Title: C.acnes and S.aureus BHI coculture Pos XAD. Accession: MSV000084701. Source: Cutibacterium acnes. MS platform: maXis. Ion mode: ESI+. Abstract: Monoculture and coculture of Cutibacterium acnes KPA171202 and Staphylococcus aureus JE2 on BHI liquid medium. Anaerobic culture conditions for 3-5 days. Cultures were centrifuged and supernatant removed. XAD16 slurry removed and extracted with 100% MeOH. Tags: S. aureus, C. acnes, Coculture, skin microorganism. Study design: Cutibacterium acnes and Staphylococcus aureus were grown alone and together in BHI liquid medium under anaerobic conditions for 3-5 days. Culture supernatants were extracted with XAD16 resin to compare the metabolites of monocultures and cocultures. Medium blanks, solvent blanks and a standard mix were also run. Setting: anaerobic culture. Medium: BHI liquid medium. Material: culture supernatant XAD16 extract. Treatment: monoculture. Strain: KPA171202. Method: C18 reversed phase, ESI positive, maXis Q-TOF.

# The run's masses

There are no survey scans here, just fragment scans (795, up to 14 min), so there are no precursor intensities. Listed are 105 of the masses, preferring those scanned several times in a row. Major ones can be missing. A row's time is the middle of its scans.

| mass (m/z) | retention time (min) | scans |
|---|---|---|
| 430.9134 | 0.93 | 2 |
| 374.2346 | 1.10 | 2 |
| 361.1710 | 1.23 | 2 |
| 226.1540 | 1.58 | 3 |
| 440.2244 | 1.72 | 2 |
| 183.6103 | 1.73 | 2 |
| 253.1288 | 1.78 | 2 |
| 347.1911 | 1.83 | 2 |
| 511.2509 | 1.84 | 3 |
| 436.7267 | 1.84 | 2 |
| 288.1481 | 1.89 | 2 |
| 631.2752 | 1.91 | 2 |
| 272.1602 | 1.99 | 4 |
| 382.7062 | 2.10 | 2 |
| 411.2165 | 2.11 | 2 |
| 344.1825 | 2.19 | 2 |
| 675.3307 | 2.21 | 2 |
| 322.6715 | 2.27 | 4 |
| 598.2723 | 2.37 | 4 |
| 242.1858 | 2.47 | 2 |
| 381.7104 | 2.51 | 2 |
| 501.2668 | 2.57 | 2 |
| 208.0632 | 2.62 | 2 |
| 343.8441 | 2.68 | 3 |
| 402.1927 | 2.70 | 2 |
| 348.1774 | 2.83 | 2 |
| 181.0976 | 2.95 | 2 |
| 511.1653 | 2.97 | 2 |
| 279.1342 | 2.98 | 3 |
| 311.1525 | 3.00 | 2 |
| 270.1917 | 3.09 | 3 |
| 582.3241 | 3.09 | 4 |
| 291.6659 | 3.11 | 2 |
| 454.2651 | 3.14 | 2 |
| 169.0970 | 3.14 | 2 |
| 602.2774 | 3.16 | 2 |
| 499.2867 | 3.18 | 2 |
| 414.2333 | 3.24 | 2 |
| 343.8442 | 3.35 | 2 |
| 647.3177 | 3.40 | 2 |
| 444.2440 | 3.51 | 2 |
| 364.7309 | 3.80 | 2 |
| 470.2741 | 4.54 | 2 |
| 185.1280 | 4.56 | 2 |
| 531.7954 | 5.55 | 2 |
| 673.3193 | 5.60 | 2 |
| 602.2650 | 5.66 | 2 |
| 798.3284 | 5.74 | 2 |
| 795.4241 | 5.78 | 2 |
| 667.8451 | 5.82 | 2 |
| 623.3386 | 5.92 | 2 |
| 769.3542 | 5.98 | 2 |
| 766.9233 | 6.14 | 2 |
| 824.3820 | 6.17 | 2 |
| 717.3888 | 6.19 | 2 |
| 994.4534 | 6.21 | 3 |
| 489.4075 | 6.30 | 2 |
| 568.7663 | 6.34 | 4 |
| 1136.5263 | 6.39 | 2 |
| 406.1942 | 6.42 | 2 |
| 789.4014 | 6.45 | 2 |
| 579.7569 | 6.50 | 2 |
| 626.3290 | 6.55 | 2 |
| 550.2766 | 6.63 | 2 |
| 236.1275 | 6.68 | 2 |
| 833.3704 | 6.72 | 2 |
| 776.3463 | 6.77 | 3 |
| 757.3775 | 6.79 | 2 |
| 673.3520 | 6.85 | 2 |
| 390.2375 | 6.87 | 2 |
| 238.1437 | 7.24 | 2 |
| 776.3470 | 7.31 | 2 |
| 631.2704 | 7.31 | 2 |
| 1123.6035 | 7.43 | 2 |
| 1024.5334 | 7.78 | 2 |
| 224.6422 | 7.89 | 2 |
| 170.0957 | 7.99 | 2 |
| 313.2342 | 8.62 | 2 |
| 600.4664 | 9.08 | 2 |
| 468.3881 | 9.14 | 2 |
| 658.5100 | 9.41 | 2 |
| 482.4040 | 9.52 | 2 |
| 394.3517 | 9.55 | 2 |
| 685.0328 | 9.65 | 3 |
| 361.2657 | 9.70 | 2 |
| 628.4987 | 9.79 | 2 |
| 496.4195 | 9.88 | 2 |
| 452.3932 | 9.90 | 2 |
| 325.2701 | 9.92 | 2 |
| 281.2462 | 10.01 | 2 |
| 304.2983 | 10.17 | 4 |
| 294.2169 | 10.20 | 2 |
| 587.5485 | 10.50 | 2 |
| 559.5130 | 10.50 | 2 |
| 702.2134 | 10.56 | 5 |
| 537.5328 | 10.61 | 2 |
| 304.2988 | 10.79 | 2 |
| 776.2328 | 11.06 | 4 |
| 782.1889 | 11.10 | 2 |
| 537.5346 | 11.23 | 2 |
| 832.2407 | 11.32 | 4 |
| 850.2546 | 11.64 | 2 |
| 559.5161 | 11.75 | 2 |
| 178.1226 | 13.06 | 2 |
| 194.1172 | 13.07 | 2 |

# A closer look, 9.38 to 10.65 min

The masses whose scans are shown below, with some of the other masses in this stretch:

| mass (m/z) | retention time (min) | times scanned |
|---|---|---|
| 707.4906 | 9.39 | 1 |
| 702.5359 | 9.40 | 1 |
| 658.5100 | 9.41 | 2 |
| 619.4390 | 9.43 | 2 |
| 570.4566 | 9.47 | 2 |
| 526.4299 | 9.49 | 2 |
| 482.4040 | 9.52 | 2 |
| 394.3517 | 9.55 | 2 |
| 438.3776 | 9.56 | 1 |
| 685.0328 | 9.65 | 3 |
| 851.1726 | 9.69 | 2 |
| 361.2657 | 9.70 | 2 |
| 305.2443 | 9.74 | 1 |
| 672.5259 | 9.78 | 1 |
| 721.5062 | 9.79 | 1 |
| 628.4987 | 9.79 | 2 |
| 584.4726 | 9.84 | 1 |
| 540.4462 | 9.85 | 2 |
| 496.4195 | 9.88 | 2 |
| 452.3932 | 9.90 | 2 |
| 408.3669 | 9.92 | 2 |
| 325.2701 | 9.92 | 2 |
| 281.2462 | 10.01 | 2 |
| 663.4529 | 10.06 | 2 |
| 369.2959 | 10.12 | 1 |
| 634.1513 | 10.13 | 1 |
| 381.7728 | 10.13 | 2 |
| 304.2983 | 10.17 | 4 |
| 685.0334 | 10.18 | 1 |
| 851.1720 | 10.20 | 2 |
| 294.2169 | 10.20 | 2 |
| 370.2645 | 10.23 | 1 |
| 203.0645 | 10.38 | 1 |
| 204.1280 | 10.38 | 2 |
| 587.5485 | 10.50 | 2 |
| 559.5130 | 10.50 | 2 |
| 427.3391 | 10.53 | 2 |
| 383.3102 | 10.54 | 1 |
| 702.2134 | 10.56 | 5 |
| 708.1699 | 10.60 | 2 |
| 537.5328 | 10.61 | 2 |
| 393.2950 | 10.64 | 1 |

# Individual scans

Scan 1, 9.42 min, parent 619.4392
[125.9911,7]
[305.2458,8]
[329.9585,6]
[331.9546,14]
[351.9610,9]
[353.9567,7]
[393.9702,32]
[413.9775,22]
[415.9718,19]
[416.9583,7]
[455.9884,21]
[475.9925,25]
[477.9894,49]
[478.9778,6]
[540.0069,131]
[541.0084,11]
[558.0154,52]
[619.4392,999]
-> Best ion formula, uncertain: C31H64NaO10+. Another ion of the same compound would help confirm this.

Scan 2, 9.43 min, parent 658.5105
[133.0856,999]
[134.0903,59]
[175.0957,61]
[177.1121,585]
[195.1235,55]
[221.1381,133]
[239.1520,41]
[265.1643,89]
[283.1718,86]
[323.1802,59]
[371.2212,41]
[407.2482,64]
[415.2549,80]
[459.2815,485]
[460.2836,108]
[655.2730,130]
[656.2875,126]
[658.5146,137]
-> Likely formula C33H68O11 ([M+NH4]+, ion C33H72NO11+). This scan alone may not settle the call. (p = 0.70).
Chance of each structure for C33H68O11 [M+NH4]+: C13-Alcohol-10-ethoxylate, CCCCCCCCCCCCCOCCOCCOCCOCCOCCOCCOCCOCCOCCOCCO (0.19); other (0.81)
Fragment ions: 133.0856 C6H13O3+; 175.0957 C8H15O4+; 177.1121 C8H17O4+; 195.1235 C8H19O5+; 221.1381 C10H21O5+; 265.1643 C12H25O6+; 415.2549 C18H39O10+; 459.2815 C20H43O11+; 658.5146 C33H72NO11+ (precursor)

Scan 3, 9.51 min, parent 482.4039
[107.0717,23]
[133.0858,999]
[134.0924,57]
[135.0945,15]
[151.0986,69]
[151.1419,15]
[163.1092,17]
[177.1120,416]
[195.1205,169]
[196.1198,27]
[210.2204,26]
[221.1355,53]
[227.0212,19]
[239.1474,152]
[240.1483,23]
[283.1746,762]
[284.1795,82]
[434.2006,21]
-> Likely formula C25H52O7 ([M+NH4]+, ion C25H56NO7+). (p = 0.89). Likely class: Organooxygen compounds.
Chance of each structure for C25H52O7 [M+NH4]+: CCCCCCCCCCCCCOCCOCCOCCOCCOCCOCCO (0.24); CCCCCCCCCCCC(C)OCCOCCOCCOCCOCCOCCO (in silico) (0.08); other (0.68)
Fragment ions: 239.1474 C10H23O6+; 283.1746 C12H27O7+

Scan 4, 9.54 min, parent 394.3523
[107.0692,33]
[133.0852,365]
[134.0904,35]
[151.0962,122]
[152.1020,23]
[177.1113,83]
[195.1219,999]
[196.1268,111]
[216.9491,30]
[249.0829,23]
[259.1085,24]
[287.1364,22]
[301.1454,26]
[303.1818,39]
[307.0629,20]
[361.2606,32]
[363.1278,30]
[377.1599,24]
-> Tentatively 2-[2-[2-(2-tridecan-7-yloxyethoxy)ethoxy]ethoxy]ethanol, CCCCCCC(CCCCCC)OCCOCCOCCOCCO or a related isomer (C21H44O5, [M+NH4]+). (p = 0.52).
Fragment ions: 151.0962 C6H15O4+; 195.1219 C8H19O5+

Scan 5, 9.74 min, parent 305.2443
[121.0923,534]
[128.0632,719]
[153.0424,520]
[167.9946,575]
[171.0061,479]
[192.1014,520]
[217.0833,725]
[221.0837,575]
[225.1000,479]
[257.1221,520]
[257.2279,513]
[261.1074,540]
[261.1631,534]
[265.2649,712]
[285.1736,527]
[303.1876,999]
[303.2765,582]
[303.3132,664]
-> Composition C18H34NaO2+; not identified further. Another ion of the same compound would help confirm this.

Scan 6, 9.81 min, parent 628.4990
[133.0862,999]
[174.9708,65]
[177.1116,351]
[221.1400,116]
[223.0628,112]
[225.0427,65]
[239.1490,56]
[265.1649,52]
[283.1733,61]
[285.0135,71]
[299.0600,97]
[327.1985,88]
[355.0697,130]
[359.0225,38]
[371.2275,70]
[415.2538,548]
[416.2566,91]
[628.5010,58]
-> Likely formula C32H66O10 ([M+NH4]+, ion C32H70NO10+). (p = 0.74).
Chance of each structure for C32H66O10 [M+NH4]+: CCCCCCCCCCCCCCOCCOCCOCCOCCOCCOCCOCCOCCOCCO (0.51); other (0.49)
Fragment ions: 133.0862 C6H13O3+; 177.1116 C8H17O4+; 221.1400 C13H19NO2+•; 239.1490 C10H23O6+; 265.1649 C12H25O6+; 283.1733 C12H27O7+; 371.2275 C16H35O9+; 415.2538 C18H39O10+; 628.5010 C32H70NO10+ (precursor)

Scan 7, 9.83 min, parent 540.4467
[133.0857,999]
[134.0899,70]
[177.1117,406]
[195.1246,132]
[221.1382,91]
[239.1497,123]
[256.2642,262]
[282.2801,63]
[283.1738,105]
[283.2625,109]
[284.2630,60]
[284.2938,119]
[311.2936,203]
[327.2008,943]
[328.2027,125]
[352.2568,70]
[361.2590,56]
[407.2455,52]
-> Best ion formula, uncertain: C28H62NO8+. (p = 0.58).
Fragment ions: 195.1246 C11H17NO2+•; 239.1497 C10H23O6+; 256.2642 C16H34NO+; 282.2801 C18H36NO+; 283.1738 C12H27O7+; 283.2625 C18H35O2+; 284.2938 C18H38NO+; 327.2008 C14H31O8+

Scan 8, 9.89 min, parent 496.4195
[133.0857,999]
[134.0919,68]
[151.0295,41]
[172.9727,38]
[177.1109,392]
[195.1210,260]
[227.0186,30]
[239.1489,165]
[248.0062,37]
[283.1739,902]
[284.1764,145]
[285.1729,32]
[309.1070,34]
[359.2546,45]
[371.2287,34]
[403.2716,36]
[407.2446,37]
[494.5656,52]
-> Best ion formula, uncertain: C26H58NO7+. This scan alone may not settle the call. (p = 0.79).
Chance of each structure for C26H54O7 [M+NH4]+: 3,6,9,12,15,18-Hexaoxadotriacontan-1-ol, CCCCCCCCCCCCCCOCCOCCOCCOCCOCCOCCO (0.28); other (0.72)
Fragment ions: 239.1489 C10H23O6+; 283.1739 C12H27O7+

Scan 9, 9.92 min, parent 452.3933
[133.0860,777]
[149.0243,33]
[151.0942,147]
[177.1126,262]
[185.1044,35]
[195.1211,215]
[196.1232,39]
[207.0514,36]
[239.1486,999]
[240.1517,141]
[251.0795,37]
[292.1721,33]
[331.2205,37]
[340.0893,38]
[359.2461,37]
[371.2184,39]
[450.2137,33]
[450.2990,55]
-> Likely formula C24H50O6 ([M+NH4]+, ion C24H54NO6+). (p = 0.72).
Fragment ions: 195.1211 C8H19O5+; 239.1486 C10H23O6+

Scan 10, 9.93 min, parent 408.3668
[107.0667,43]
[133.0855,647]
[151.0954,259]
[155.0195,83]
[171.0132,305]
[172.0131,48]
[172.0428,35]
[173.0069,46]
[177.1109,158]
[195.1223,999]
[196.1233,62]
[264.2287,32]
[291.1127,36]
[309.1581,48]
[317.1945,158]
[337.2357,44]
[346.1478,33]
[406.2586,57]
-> Likely formula C22H46O5 ([M+NH4]+, ion C22H50NO5+). (p = 0.75).
Chance of each structure for C22H46O5 [M+NH4]+: 2-[2-[2-(2-tetradecoxyethoxy)ethoxy]ethoxy]ethanol, CCCCCCCCCCCCCCOCCOCCOCCOCCO (0.45); other (0.55)
Fragment ions: 151.0954 C6H15O4+; 195.1223 C8H19O5+

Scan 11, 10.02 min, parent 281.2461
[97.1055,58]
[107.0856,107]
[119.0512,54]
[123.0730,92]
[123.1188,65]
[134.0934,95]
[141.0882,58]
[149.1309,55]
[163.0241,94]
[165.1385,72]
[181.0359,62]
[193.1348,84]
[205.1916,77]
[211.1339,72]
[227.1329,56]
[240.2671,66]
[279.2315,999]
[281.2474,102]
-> Best ion formula, uncertain: C18H33O2+.

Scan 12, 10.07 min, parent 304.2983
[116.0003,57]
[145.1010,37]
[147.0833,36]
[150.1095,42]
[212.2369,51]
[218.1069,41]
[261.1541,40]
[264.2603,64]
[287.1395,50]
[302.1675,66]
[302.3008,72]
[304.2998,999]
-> Best ion formula, uncertain: C21H38N+.

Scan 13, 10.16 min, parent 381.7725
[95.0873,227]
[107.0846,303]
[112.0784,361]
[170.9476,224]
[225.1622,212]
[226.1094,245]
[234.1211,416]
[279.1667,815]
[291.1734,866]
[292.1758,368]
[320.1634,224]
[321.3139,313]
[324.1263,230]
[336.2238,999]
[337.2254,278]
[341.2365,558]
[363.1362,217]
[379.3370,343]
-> Low-mass fragments fit 107.0846 C8H11+.

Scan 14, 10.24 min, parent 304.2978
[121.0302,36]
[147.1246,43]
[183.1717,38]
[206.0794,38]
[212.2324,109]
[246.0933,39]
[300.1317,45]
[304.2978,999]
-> Composition C21H38N+; not identified further. This scan alone may not settle the call.

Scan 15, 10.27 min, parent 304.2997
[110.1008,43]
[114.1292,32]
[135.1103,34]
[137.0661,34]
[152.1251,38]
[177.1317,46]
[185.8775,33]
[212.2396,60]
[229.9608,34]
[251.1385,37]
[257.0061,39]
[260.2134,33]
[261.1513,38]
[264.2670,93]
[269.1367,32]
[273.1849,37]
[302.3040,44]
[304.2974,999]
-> Composition C21H38N+; not identified further.

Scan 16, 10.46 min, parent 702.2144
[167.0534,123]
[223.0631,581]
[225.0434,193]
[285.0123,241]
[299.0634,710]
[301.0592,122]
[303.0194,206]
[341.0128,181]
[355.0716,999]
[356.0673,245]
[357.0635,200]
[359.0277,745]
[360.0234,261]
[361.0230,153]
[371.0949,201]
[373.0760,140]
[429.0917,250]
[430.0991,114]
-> Likely siloxane background ion. (p = 0.95)

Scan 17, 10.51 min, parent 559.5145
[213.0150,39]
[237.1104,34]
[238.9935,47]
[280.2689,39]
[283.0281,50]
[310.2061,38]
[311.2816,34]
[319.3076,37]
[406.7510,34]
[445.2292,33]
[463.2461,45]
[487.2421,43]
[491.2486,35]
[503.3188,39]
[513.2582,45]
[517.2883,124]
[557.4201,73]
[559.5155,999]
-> Composition C34H68N2NaO2+; not identified further. Another ion of the same compound would help confirm this.

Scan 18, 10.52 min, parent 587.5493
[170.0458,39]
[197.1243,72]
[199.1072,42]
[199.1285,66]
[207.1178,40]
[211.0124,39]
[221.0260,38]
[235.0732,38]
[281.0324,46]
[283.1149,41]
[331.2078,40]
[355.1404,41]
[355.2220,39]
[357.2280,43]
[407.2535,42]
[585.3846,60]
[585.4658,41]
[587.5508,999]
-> Best ion formula, uncertain: C36H72N2NaO2+. Another ion of the same compound would help confirm this.

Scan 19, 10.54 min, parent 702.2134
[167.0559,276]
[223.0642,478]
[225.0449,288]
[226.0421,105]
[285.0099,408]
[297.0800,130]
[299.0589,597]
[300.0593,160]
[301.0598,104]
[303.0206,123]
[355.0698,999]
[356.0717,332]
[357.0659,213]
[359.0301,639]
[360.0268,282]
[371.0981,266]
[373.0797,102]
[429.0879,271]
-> Likely siloxane background ion. (p = 0.95)

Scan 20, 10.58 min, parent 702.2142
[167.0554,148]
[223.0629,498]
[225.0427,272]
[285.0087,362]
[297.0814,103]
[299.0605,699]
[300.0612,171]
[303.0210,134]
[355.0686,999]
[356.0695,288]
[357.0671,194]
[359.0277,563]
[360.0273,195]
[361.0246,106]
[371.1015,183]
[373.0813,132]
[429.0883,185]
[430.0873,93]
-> Likely siloxane background ion. (p = 0.95)

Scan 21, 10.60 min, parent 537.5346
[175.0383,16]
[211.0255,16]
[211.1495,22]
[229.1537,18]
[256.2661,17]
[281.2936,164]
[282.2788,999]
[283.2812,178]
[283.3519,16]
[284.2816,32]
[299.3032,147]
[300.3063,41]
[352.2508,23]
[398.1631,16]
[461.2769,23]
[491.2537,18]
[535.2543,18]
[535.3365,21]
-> Tentatively N-[2-(hexadecanoylamino)ethyl]hexadecanamide, CCCCCCCCCCCCCCCC(=O)NCCNC(=O)CCCCCCCCCCCCCCC or a related isomer (C34H68N2O2, [M+H]+). This scan alone may not settle the call. (p = 0.56).
Fragment ions: 281.2936 C18H37N2+; 282.2788 C18H36NO+

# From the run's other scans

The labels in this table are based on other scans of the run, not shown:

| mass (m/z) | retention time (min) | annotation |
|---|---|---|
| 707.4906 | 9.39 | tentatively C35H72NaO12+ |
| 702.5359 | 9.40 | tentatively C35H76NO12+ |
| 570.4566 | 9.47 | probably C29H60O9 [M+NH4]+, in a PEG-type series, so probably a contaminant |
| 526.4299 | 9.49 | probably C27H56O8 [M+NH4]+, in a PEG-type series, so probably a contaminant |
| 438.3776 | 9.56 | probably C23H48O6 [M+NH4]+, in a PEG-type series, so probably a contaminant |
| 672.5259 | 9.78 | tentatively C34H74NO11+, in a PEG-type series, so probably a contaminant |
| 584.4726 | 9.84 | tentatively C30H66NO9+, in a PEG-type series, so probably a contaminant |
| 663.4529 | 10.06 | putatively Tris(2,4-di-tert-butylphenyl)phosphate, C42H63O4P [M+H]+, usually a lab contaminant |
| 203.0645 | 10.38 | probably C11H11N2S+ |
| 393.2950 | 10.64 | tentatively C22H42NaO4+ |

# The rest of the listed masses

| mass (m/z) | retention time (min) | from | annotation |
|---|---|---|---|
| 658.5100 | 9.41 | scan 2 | probably C33H68O11 [M+NH4]+ |
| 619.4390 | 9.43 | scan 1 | tentatively C31H64NaO10+ |
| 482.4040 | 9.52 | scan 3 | probably C25H52O7 [M+NH4]+, in a PEG-type series, so probably a contaminant |
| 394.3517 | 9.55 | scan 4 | tentatively 2-[2-[2-(2-tridecan-7-yloxyethoxy)ethoxy]ethoxy]ethanol or an isomer, C21H44O5 [M+NH4]+, usually a lab contaminant |
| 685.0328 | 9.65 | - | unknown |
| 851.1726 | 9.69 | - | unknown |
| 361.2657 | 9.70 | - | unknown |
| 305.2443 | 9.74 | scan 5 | probably C18H34NaO2+ |
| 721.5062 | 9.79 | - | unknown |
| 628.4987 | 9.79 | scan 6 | probably C32H66O10 [M+NH4]+, in a PEG-type series, so probably a contaminant |
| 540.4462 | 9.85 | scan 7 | tentatively C28H62NO8+, in a PEG-type series, so probably a contaminant |
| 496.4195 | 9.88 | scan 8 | tentatively C26H58NO7+, in a PEG-type series, so probably a contaminant |
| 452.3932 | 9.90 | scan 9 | probably C24H50O6 [M+NH4]+, in a PEG-type series, so probably a contaminant |
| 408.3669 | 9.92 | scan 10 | probably C22H46O5 [M+NH4]+, in a PEG-type series, so probably a contaminant |
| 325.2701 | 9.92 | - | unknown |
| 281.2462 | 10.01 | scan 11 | tentatively C18H33O2+ |
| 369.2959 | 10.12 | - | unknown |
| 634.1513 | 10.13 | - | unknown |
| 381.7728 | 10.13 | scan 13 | unknown |
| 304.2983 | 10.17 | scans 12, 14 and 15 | tentatively C21H38N+ |
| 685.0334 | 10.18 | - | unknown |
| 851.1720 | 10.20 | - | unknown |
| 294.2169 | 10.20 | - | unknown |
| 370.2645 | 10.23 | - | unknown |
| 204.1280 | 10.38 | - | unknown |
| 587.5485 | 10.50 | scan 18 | tentatively C36H72N2NaO2+ |
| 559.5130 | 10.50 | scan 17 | probably C34H68N2NaO2+ |
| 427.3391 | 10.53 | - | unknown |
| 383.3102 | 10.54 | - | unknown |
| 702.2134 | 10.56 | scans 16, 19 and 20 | probably a siloxane background ion |
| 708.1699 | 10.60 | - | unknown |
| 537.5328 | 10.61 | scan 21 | tentatively N-[2-(hexadecanoylamino)ethyl]hexadecanamide or an isomer, C34H68N2O2 [M+H]+, usually a lab contaminant |